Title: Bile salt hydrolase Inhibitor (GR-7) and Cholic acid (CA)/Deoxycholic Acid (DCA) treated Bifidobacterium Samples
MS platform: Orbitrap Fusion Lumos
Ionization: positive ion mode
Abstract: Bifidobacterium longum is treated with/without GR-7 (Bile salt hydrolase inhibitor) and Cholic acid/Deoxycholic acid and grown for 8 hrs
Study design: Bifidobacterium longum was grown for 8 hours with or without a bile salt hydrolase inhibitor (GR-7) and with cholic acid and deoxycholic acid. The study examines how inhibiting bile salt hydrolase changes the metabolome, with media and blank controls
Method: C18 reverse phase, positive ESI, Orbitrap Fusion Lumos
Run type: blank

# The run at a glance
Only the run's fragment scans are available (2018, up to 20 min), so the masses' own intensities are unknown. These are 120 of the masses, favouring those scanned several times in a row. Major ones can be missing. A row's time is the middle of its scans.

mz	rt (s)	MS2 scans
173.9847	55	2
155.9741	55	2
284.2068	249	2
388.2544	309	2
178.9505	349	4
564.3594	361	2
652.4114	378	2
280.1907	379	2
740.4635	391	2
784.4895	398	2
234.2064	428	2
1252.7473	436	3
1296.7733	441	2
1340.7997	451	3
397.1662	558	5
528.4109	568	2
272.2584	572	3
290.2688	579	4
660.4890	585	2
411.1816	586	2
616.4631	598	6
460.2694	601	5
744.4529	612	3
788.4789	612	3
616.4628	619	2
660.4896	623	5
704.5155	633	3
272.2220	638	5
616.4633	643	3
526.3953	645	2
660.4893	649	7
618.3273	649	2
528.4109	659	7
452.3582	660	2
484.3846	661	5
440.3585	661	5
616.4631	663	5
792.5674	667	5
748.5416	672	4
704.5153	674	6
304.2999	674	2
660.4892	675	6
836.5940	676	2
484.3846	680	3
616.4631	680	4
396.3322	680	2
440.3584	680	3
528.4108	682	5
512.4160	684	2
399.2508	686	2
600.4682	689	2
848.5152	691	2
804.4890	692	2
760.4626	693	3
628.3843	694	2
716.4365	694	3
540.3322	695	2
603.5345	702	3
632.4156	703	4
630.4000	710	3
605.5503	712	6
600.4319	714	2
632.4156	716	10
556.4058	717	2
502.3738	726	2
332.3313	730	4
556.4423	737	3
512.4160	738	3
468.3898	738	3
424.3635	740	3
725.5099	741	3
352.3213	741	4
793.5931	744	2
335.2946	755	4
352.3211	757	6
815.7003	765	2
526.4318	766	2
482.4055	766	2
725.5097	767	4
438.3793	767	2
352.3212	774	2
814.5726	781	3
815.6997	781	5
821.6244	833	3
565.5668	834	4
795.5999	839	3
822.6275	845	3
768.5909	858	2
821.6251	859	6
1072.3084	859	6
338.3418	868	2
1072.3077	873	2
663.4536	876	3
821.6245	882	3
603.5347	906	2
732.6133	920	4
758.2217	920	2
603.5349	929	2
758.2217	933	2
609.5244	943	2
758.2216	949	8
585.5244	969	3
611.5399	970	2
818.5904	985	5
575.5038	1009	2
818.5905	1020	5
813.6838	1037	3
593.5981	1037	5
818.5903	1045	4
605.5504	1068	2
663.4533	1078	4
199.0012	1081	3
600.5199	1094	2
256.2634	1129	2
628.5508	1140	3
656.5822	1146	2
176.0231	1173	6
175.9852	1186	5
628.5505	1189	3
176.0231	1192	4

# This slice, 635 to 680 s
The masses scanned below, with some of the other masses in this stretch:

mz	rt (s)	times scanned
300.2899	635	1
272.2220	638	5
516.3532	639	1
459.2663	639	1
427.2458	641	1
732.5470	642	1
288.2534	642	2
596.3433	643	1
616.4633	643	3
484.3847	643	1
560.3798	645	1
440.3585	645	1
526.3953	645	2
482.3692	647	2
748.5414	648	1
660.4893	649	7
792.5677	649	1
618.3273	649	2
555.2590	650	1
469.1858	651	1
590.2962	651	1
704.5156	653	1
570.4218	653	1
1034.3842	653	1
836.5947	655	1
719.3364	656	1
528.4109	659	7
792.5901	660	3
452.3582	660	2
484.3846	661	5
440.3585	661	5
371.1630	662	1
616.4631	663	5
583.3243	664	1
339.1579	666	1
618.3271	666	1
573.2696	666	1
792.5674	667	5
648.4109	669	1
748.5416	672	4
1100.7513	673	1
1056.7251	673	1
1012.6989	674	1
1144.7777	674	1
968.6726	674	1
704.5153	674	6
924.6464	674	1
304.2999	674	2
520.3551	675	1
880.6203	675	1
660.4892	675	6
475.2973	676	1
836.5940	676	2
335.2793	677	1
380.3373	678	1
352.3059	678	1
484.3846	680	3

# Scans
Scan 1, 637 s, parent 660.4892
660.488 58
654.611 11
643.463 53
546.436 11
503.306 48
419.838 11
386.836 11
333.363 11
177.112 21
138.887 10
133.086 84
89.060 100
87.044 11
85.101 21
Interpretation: Ion C32H70NO12+, likely [M+NH4]+ of C32H66O12; structure open. Estimated probability 0.96.
Annotated peaks: 85.101 C6H13+ | 87.044 C4H7O2+ | 89.060 C4H9O2+ | 133.086 C6H13O3+ | 177.112 C8H17O4+ | 503.306 C22H47O12+ | 546.436 C30H60NO7+ | 643.463 C32H67O12+ | 660.488 C32H70NO12+ precursor
Ranked candidates for C32H66O12 [M+NH4]+: CCCCCCCCCCOCCOCCOCCOCCOCCOCCOCCOCCOCCOCCOCCO 0.44 | none of these 0.56

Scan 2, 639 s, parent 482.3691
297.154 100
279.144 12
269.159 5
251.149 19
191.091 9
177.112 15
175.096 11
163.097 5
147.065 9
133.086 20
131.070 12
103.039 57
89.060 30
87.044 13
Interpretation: Ion C24H52NO8+, likely [M+NH4]+ of C24H48O8; structure open. Estimated probability 0.96.
Annotated peaks: 87.044 C4H7O2+ | 89.060 C4H9O2+ | 103.039 C4H7O3+ | 131.070 C6H11O3+ | 133.086 C6H13O3+ | 147.065 C6H11O4+ | 163.097 C7H15O4+ | 175.096 C8H15O4+ | 177.112 C8H17O4+ | 191.091 C8H15O5+ | 251.149 C11H23O6+ | 269.159 C11H25O7+ | 297.154 C12H25O8+

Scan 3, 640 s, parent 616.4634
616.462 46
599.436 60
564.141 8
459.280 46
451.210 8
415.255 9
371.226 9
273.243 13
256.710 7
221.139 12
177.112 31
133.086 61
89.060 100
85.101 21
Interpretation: [M+NH4]+ of C30H62O11; a weak lead is CCCCCCCCCCOCCOCCOCCOCCOCCOCCOCCOCCOCCOCCO or something close to it. Estimated probability 0.55. Class: Organooxygen compounds.
Annotated peaks: 85.101 C6H13+ | 89.060 C4H9O2+ | 133.086 C6H13O3+ | 177.112 C8H17O4+ | 221.139 C10H21O5+ | 415.255 C18H39O10+ | 459.280 C20H43O11+ | 599.436 C30H63O11+ | 616.462 C30H66NO11+ precursor

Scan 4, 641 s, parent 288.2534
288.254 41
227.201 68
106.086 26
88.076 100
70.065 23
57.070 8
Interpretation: [M+H]+ of Lauryl diethanolamide (C16H33NO3); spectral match. CCCCCCCCCCCC(=O)N(CCO)CCO Chain, branch and double-bond positions are not determined.
Annotated peaks: 70.065 C4H8N+ | 88.076 C4H10NO+ | 106.086 C4H12NO2+ | 227.201 C14H27O2+ | 288.254 C16H34NO3+ precursor

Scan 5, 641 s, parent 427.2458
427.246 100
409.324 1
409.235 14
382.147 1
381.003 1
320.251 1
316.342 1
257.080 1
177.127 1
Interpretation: Best ion formula, uncertain: C24H36NaO5+. Estimated probability 0.61.
Annotated peaks: 177.127 C12H17O+ | 409.235 C24H34NaO4+ | 427.246 C24H36NaO5+ precursor

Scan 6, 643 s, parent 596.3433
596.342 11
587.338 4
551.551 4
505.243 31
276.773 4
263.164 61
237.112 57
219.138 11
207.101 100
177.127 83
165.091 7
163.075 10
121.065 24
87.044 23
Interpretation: Ion C31H50NO10+, likely [M+NH4]+ of C31H46O10; structure open. Estimated probability 0.71.
Annotated peaks: 87.044 C4H7O2+ | 121.065 C8H9O+ | 163.075 C10H11O2+ | 165.091 C10H13O2+ | 177.127 C12H17O+ | 207.101 C12H15O3+ | 219.138 C14H19O2+ | 237.112 C13H17O4+ | 263.164 C16H23O3+ | 596.342 C31H50NO10+ precursor

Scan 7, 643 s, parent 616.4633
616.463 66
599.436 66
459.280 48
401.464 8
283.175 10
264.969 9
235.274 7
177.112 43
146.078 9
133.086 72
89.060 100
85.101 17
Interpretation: [M+NH4]+ of C30H62O11; a weak lead is CCCCCCCCCCOCCOCCOCCOCCOCCOCCOCCOCCOCCOCCO or something close to it. Estimated probability 0.55.
Annotated peaks: 85.101 C6H13+ | 89.060 C4H9O2+ | 133.086 C6H13O3+ | 177.112 C8H17O4+ | 283.175 C12H27O7+ | 459.280 C20H43O11+ | 599.436 C30H63O11+ | 616.463 C30H66NO11+ precursor

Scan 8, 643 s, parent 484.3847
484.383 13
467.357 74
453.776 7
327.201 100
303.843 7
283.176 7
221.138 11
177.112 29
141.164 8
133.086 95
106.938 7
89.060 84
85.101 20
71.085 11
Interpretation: [M+NH4]+ of C24H50O8; a weak lead is CCCCCCCCCCOCCOCCOCCOCCOCCOCCOCCO or something close to it. Estimated probability 0.62.
Annotated peaks: 71.085 C5H11+ | 85.101 C6H13+ | 89.060 C4H9O2+ | 133.086 C6H13O3+ | 141.164 C10H21+ | 177.112 C8H17O4+ | 221.138 C10H21O5+ | 283.176 C12H27O7+ | 327.201 C14H31O8+ | 467.357 C24H51O8+ | 484.383 C24H54NO8+ precursor

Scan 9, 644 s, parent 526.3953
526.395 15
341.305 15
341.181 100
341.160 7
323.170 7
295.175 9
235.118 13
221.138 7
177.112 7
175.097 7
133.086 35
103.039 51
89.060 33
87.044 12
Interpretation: Ion C26H56NO9+, likely [M+NH4]+ of C26H52O9; structure open. Estimated probability 0.87.
Annotated peaks: 87.044 C4H7O2+ | 89.060 C4H9O2+ | 103.039 C4H7O3+ | 133.086 C6H13O3+ | 175.097 C8H15O4+ | 177.112 C8H17O4+ | 221.138 C10H21O5+ | 235.118 C10H19O6+ | 295.175 C13H27O7+ | 341.181 C14H29O9+ | 526.395 C26H56NO9+ precursor
Ranked candidates for C26H52O9 [M+NH4]+: CCCCCCCCCCCCOCCOCCOCCOCCOCCOCCOCC(=O)O 0.15 | none of these 0.85

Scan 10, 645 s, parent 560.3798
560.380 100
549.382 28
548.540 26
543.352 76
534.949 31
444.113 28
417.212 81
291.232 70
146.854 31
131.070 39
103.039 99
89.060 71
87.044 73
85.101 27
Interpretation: Mass differences fit NH3 to 543.352. Formula candidates: C29H54NO9+, score 0.87. If right, neutral C29H50O9, [M+NH4]+. Under C29H54NO9+: fragments: 543.352 C29H51O9+, 417.212 C20H33O9+, 291.232 C19H31O2+, 131.070 C6H11O3+, 103.039 C4H7O3+, 89.060 C4H9O2+, 87.044 C4H7O2+, 85.101 C6H13+.

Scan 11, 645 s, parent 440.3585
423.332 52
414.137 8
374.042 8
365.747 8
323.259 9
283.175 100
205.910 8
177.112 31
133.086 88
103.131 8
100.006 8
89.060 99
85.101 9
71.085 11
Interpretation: [M+NH4]+ of C22H46O7; a weak lead is CCCCCCCCCCOCCOCCOCCOCCOCCOCCO or something close to it. Estimated probability 0.50.
Annotated peaks: 71.085 C5H11+ | 85.101 C6H13+ | 89.060 C4H9O2+ | 133.086 C6H13O3+ | 177.112 C8H17O4+ | 283.175 C12H27O7+ | 423.332 C22H47O7+
Ranked candidates for C22H46O7 [M+NH4]+: CCCCCCCCCCOCCOCCOCCOCCOCCOCCO 0.42 | CCCCCCCCC(C)OCCOCCOCCOCCOCCOCCO (in silico) 0.05 | CCCCCC(CCC)COCCOCCOCCOCCOCCOCCO 0.05 | none of these 0.48

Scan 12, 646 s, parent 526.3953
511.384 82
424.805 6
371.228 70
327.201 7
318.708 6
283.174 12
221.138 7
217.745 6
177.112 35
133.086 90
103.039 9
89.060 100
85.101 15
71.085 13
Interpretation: Ion C26H56NO9+, likely [M+NH4]+ of C26H52O9; structure open. This scan alone may not settle the call. Estimated probability 0.85.
Annotated peaks: 71.085 C5H11+ | 85.101 C6H13+ | 89.060 C4H9O2+ | 103.039 C4H7O3+ | 133.086 C6H13O3+ | 177.112 C8H17O4+ | 221.138 C10H21O5+ | 283.174 C12H27O7+ | 327.201 C14H31O8+ | 371.228 C16H35O9+
Ranked candidates for C26H52O9 [M+NH4]+: CCCCCCCCCCCCOCCOCCOCCOCCOCCOCCOCC(=O)O 0.12 | none of these 0.88

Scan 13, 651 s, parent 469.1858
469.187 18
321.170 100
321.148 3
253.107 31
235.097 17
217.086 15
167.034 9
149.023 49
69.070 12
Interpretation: Best ion formula, uncertain: C26H29O8+. Estimated probability 0.66.
Annotated peaks: 69.070 C5H9+ | 149.023 C8H5O3+ | 167.034 C8H7O4+ | 217.086 C13H13O3+ | 235.097 C13H15O4+ | 253.107 C13H17O5+ | 321.170 C18H25O5+ | 469.187 C26H29O8+ precursor

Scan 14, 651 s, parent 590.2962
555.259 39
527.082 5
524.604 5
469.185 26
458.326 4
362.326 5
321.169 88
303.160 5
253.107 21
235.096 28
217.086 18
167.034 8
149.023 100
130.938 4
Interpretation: Ion C31H44NO10+, likely [M+NH4]+ of C31H40O10; structure open. Estimated probability 0.94.
Annotated peaks: 149.023 C8H5O3+ | 167.034 C8H7O4+ | 217.086 C13H13O3+ | 235.096 C13H15O4+ | 253.107 C13H17O5+ | 321.169 C18H25O5+ | 458.326 C28H44NO4+ | 555.259 C31H39O9+
Ranked candidates for C31H40O10 [M+NH4]+: CC(C)(CO)COC(=O)c1ccc(C(=O)OCC(C)(C)COC(=O)c2ccc(C(=O)OCC(C)(C)CO)cc2)cc1 (in silico) 0.13 | none of these 0.87

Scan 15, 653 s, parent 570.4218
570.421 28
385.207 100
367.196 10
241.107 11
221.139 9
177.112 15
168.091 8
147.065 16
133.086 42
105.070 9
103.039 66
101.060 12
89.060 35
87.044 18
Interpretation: Formula candidates: C28H60NO10+, score 0.62. If right, neutral C28H56O10, [M+NH4]+. Under C28H60NO10+: peaks explained: 385.207 C16H33O10+, 241.107 C12H17O5+, 221.139 C10H21O5+, 177.112 C8H17O4+, 147.065 C6H11O4+, 133.086 C6H13O3+, 105.070 C8H9+, 103.039 C4H7O3+, 101.060 C5H9O2+, 89.060 C4H9O2+, 87.044 C4H7O2+.

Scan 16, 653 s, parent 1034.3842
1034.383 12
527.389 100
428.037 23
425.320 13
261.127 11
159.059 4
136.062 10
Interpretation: Composition C39H71N7O17P3S+; not identified further. Some main peaks are unassigned, so the spectrum may be mixed.

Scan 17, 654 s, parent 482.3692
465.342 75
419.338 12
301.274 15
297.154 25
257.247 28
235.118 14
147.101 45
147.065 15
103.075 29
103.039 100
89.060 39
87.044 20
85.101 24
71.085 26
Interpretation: [M+NH4]+ of C24H48O8; a weak lead is 3,6,9,12,15,18-Hexaoxatriacontanoic acid, CCCCCCCCCCCCOCCOCCOCCOCCOCCOCC(=O)O or something close to it. This scan alone may not settle the call. Estimated probability 0.58.
Annotated peaks: 71.085 C5H11+ | 85.101 C6H13+ | 87.044 C4H7O2+ | 89.060 C4H9O2+ | 103.039 C4H7O3+ | 103.075 C5H11O2+ | 147.065 C6H11O4+ | 147.101 C7H15O3+ | 235.118 C10H19O6+ | 257.247 C16H33O2+ | 297.154 C12H25O8+ | 301.274 C18H37O3+ | 465.342 C24H49O8+

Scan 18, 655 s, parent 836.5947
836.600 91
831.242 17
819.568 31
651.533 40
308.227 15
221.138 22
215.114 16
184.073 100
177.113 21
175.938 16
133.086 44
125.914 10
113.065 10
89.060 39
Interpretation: Mass differences fit NH3 to 819.568. Small ions: 133.086 C6H13O3+, 89.060 C4H9O2+.

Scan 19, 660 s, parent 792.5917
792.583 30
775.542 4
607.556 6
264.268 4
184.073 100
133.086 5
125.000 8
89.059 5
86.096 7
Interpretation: ether phosphatidylcholine; PC O-38:6; C46H82NO7P; [M+H]+.
Annotated peaks: 86.096 C5H12N+ | 125.000 C2H6O4P+ | 184.073 C5H15NO4P+ | 264.268 C18H34N+ | 792.583 C46H83NO7P+ precursor

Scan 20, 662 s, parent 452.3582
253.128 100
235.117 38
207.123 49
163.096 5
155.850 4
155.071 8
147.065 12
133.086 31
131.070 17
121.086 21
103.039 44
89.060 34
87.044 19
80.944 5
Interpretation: Ion C23H50NO7+, likely [M+NH4]+ of C23H46O7; structure open. Estimated probability 0.92.
Annotated peaks: 87.044 C4H7O2+ | 89.060 C4H9O2+ | 103.039 C4H7O3+ | 121.086 C5H13O3+ | 131.070 C6H11O3+ | 133.086 C6H13O3+ | 147.065 C6H11O4+ | 155.071 C8H11O3+ | 163.096 C7H15O4+ | 207.123 C9H19O5+ | 235.117 C10H19O6+ | 253.128 C10H21O7+
Ranked candidates for C23H46O7 [M+NH4]+: CCCCCCCCCCCCCOC(=O)COCCOCCOCCOCCO 0.10 | CCCCCCCCCCCCCOCCOCCOCCOCCOCC(=O)O 0.03 | none of these 0.87

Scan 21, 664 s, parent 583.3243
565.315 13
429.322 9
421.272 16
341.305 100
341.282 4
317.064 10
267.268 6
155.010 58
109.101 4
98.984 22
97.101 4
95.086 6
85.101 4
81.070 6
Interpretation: Probably LPI 18:0, C27H53O12P, as [M+H-H2O]+. Estimated probability 0.79.
Annotated peaks: 81.070 C6H9+ | 95.086 C7H11+ | 98.984 H4O4P+ | 155.010 C3H8O5P+ | 267.268 C18H35O+ | 317.064 C9H18O10P+ | 341.305 C21H41O3+ | 421.272 C21H42O6P+ | 429.322 C24H45O6+

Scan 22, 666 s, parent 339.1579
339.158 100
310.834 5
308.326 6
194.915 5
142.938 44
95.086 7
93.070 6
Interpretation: Small ions: 95.086 C7H11+, 93.070 C7H9+.

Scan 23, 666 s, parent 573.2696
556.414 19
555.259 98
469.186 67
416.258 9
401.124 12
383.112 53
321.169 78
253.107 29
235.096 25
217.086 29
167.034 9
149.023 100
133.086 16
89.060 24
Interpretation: Best ion formula, uncertain: C31H41O10+. Estimated probability 0.85.
Annotated peaks: 89.060 C4H9O2+ | 133.086 C6H13O3+ | 149.023 C8H5O3+ | 167.034 C8H7O4+ | 217.086 C13H13O3+ | 235.096 C13H15O4+ | 253.107 C13H17O5+ | 321.169 C18H25O5+ | 383.112 C21H19O7+ | 401.124 C21H21O8+ | 469.186 C26H29O8+ | 555.259 C31H39O9+

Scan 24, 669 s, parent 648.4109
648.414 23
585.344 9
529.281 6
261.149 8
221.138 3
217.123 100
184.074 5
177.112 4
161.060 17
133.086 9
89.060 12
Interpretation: Small ions: 133.086 C6H13O3+, 89.060 C4H9O2+.

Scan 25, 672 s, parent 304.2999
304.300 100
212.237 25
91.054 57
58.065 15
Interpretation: [M]+ of C21H38N: Benzododecinium, CCCCCCCCCCCC[N+](C)(C)Cc1ccccc1, or an isomer much like it. Estimated probability 0.97.
Annotated peaks: 58.065 C3H8N+ | 91.054 C7H7+ | 212.237 C14H30N+ | 304.300 C21H38N+ precursor

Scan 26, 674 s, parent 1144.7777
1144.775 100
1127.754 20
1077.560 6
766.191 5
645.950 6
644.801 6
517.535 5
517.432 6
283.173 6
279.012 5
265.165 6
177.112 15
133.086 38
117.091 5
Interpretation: Small ions: 133.086 C6H13O3+, 117.091 C6H13O2+.

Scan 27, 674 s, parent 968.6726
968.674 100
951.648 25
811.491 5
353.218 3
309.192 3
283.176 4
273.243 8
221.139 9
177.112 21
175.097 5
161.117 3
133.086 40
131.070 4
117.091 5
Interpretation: Ion C46H98NO19+, likely [M+NH4]+ of C46H94O19; structure open. Estimated probability 0.90.
Annotated peaks: 117.091 C6H13O2+ | 131.070 C6H11O3+ | 133.086 C6H13O3+ | 161.117 C8H17O3+ | 175.097 C8H15O4+ | 177.112 C8H17O4+ | 221.139 C10H21O5+ | 273.243 C16H33O3+ | 283.176 C12H27O7+ | 309.192 C14H29O7+ | 353.218 C16H33O8+ | 811.491 C36H75O19+ | 951.648 C46H95O19+ | 968.674 C46H98NO19+ precursor
Ranked candidates for C46H94O19 [M+NH4]+: CCCCCCCCCCOCCOCCOCCOCCOCCOCCOCCOCCOCCOCCOCCOCCOCCOCCOCCOCCOCCOCCO 0.45 | none of these 0.55

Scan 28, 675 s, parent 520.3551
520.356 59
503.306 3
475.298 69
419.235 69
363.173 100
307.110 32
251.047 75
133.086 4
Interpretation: Tentatively bis(2,4-ditert-butylphenyl) ethyl phosphate, CCOP(=O)(Oc1ccc(C(C)(C)C)cc1C(C)(C)C)Oc1ccc(C(C)(C)C)cc1C(C)(C)C (C30H47O4P, [M+NH4]+). Estimated probability 0.63.
Annotated peaks: 251.047 C12H12O4P+ | 307.110 C16H20O4P+ | 363.173 C20H28O4P+ | 419.235 C24H36O4P+ | 475.298 C28H44O4P+ | 520.356 C30H51NO4P+ precursor
Ranked candidates for C30H47O4P [M+NH4]+: bis(2,4-ditert-butylphenyl) ethyl phosphate, CCOP(=O)(Oc1ccc(C(C)(C)C)cc1C(C)(C)C)Oc1ccc(C(C)(C)C)cc1C(C)(C)C 0.63 | none of these 0.37

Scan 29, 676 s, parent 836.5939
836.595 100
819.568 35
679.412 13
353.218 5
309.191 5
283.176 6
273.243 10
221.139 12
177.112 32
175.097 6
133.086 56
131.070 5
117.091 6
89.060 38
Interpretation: Ion C40H86NO16+, likely [M+NH4]+ of C40H82O16; structure open. Estimated probability 0.96.
Annotated peaks: 89.060 C4H9O2+ | 117.091 C6H13O2+ | 131.070 C6H11O3+ | 133.086 C6H13O3+ | 175.097 C8H15O4+ | 177.112 C8H17O4+ | 221.139 C10H21O5+ | 273.243 C16H33O3+ | 283.176 C12H27O7+ | 309.191 C14H29O7+ | 353.218 C16H33O8+ | 679.412 C30H63O16+ | 819.568 C40H83O16+ | 836.595 C40H86NO16+ precursor
Ranked candidates for C40H82O16 [M+NH4]+: CCCCCCCCCCOCCOCCOCCOCCOCCOCCOCCOCCOCCOCCOCCOCCOCCOCCOCCO 0.48 | none of these 0.52

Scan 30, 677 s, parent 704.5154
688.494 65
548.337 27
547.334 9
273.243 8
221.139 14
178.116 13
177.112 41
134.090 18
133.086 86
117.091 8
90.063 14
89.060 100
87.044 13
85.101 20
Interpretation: Ion C34H74NO13+, likely [M+NH4]+ of C34H70O13; structure open. Estimated probability 0.94.
Annotated peaks: 85.101 C6H13+ | 87.044 C4H7O2+ | 89.060 C4H9O2+ | 117.091 C6H13O2+ | 133.086 C6H13O3+ | 177.112 C8H17O4+ | 221.139 C10H21O5+ | 273.243 C16H33O3+ | 547.334 C24H51O13+
Ranked candidates for C34H70O13 [M+NH4]+: CCCCCCCCCCOCCOCCOCCOCCOCCOCCOCCOCCOCCOCCOCCOCCO 0.53 | none of these 0.47

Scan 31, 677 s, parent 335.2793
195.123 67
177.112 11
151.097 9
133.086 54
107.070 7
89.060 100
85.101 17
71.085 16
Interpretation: Composition C18H39O5+; not identified further. Estimated probability 1.00. Class: Organooxygen compounds.
Annotated peaks: 71.085 C5H11+ | 85.101 C6H13+ | 107.070 C4H11O3+ | 151.097 C6H15O4+ | 195.123 C8H19O5+

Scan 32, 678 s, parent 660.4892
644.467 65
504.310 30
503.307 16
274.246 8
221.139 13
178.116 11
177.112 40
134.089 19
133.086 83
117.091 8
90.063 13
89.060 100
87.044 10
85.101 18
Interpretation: Ion C32H70NO12+, likely [M+NH4]+ of C32H66O12; structure open. Estimated probability 0.89. Class: Organooxygen compounds.
Annotated peaks: 85.101 C6H13+ | 87.044 C4H7O2+ | 89.060 C4H9O2+ | 117.091 C6H13O2+ | 133.086 C6H13O3+ | 177.112 C8H17O4+ | 221.139 C10H21O5+ | 503.307 C22H47O12+
Ranked candidates for C32H66O12 [M+NH4]+: CCCCCCCCCCOCCOCCOCCOCCOCCOCCOCCOCCOCCOCCOCCO 0.47 | none of these 0.53

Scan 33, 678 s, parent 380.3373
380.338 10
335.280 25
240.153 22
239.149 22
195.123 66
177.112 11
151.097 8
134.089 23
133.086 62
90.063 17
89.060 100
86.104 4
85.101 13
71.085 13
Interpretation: [M+NH4]+ of C20H42O5; a weak lead is 3,6,9,12-Tetraoxatetracosan-1-ol, CCCCCCCCCCCCOCCOCCOCCOCCO or something close to it. Estimated probability 0.67. Class: Organooxygen compounds.
Annotated peaks: 71.085 C5H11+ | 85.101 C6H13+ | 151.097 C6H15O4+ | 195.123 C8H19O5+ | 335.280 C18H39O5+ | 380.338 C20H46NO5+ precursor

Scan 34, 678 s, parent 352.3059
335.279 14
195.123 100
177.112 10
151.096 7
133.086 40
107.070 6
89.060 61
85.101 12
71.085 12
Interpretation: Ion C18H42NO5+, likely [M+NH4]+ of C18H38O5; structure open. Estimated probability 0.97. Class: Organooxygen compounds.
Annotated peaks: 71.085 C5H11+ | 85.101 C6H13+ | 107.070 C4H11O3+ | 151.096 C6H15O4+ | 195.123 C8H19O5+ | 335.279 C18H39O5+
Ranked candidates for C18H38O5 [M+NH4]+: 2-[2-[2-(2-decoxyethoxy)ethoxy]ethoxy]ethanol, CCCCCCCCCCOCCOCCOCCOCCO 0.37 | 2-[2-[2-[2-(8-methylnonoxy)ethoxy]ethoxy]ethoxy]ethanol, CC(C)CCCCCCCOCCOCCOCCOCCO 0.05 | none of these 0.58

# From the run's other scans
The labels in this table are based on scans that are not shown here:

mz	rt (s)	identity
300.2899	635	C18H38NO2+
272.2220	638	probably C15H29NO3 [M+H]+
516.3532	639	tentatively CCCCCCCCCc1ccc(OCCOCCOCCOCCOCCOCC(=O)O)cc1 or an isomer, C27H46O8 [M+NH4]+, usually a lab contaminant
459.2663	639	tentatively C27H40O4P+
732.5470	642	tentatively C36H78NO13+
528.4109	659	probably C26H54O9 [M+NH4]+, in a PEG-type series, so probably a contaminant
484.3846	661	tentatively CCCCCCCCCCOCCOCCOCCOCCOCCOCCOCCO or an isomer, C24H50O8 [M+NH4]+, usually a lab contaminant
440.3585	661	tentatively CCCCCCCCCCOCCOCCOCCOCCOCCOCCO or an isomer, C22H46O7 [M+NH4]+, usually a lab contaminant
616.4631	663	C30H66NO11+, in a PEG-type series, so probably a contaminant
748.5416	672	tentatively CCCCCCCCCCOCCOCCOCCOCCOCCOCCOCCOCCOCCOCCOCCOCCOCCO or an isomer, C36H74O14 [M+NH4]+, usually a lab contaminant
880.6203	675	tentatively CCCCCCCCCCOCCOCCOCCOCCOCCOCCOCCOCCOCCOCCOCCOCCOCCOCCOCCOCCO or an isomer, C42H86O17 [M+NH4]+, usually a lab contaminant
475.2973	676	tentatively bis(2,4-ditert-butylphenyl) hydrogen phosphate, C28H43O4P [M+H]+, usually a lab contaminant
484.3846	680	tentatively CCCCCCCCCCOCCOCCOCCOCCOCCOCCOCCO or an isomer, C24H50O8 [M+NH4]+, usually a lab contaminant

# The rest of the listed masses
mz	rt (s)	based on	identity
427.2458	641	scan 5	tentatively C24H36NaO5+
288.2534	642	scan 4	putatively Lauryl diethanolamide or an isomer, C16H33NO3 [M+H]+, usually a lab contaminant
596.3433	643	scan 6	probably C31H46O10 [M+NH4]+
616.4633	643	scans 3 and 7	tentatively CCCCCCCCCCOCCOCCOCCOCCOCCOCCOCCOCCOCCOCCO or an isomer, C30H62O11 [M+NH4]+, usually a lab contaminant
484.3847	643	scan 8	tentatively CCCCCCCCCCOCCOCCOCCOCCOCCOCCOCCO or an isomer, C24H50O8 [M+NH4]+, usually a lab contaminant
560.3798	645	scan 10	not assigned
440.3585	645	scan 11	tentatively CCCCCCCCCCOCCOCCOCCOCCOCCOCCO or an isomer, C22H46O7 [M+NH4]+, usually a lab contaminant
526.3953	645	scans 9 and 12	probably C26H52O9 [M+NH4]+
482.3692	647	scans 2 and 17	tentatively 3,6,9,12,15,18-Hexaoxatriacontanoic acid or an isomer, C24H48O8 [M+NH4]+, usually a lab contaminant
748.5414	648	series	likely a PEG-type polymer or detergent, one of a series 44.026 Da apart in neutral mass
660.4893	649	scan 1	probably C32H66O12 [M+NH4]+, in a PEG-type series, so probably a contaminant
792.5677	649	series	likely a PEG-type polymer or detergent, one of a series 44.026 Da apart in neutral mass
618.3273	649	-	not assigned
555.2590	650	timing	probably [M+H-H2O]+ of the molecule that gives 590.2962 (C31H40O10)
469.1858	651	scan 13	tentatively C26H29O8+
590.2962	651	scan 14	probably C31H40O10 [M+NH4]+
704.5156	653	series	likely a PEG-type polymer or detergent, one of a series 44.026 Da apart in neutral mass
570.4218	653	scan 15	not assigned
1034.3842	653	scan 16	probably C39H71N7O17P3S+ (the spectrum may be mixed)
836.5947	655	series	likely a PEG-type polymer or detergent, one of a series 44.026 Da apart in neutral mass
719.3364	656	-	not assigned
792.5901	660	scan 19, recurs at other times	PC O-38:6, C46H82NO7P [M+H]+ (perhaps background, or a peak's tail)
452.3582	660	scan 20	probably C23H46O7 [M+NH4]+
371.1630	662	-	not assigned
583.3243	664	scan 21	likely LPI 18:0, C27H53O12P [M+H-H2O]+
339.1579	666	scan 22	not assigned
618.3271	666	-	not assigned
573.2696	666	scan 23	tentatively C31H41O10+
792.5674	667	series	likely a PEG-type polymer or detergent, one of a series 44.026 Da apart in neutral mass
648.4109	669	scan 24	not assigned
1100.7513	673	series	likely a PEG-type polymer or detergent, one of a series 44.026 Da apart in neutral mass
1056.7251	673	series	likely a PEG-type polymer or detergent, one of a series 44.026 Da apart in neutral mass
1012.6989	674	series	likely a PEG-type polymer or detergent, one of a series 44.026 Da apart in neutral mass
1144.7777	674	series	likely a PEG-type polymer or detergent, one of a series 44.026 Da apart in neutral mass
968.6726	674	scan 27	probably C46H94O19 [M+NH4]+, in a PEG-type series, so probably a contaminant
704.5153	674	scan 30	probably C34H70O13 [M+NH4]+, in a PEG-type series, so probably a contaminant
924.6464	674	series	likely a PEG-type polymer or detergent, one of a series 44.026 Da apart in neutral mass
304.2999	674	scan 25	Benzododecinium or an isomer, C21H38N [M]+, usually a lab contaminant
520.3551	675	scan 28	tentatively bis(2,4-ditert-butylphenyl) ethyl phosphate, C30H47O4P [M+NH4]+, usually a lab contaminant
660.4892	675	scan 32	probably C32H66O12 [M+NH4]+, in a PEG-type series, so probably a contaminant
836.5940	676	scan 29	probably C40H82O16 [M+NH4]+, in a PEG-type series, so probably a contaminant
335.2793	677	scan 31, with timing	probably [M+H]+ of the molecule that gives 352.3059 (C18H38O5), in a PEG-type series, so probably a contaminant
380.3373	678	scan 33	tentatively 3,6,9,12-Tetraoxatetracosan-1-ol or an isomer, C20H42O5 [M+NH4]+, usually a lab contaminant
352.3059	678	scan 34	probably C18H38O5 [M+NH4]+, in a PEG-type series, so probably a contaminant

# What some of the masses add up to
- At 651 s, 2 masses probably come from one molecule, C31H40O10: 590.2962 [M+NH4]+ and 555.2590 [M+H-H2O]+.
- At 678 s, 2 masses probably come from one molecule, C18H38O5, in a PEG-type series, so probably a contaminant: 352.3059 [M+NH4]+ and 335.2793 [M+H]+.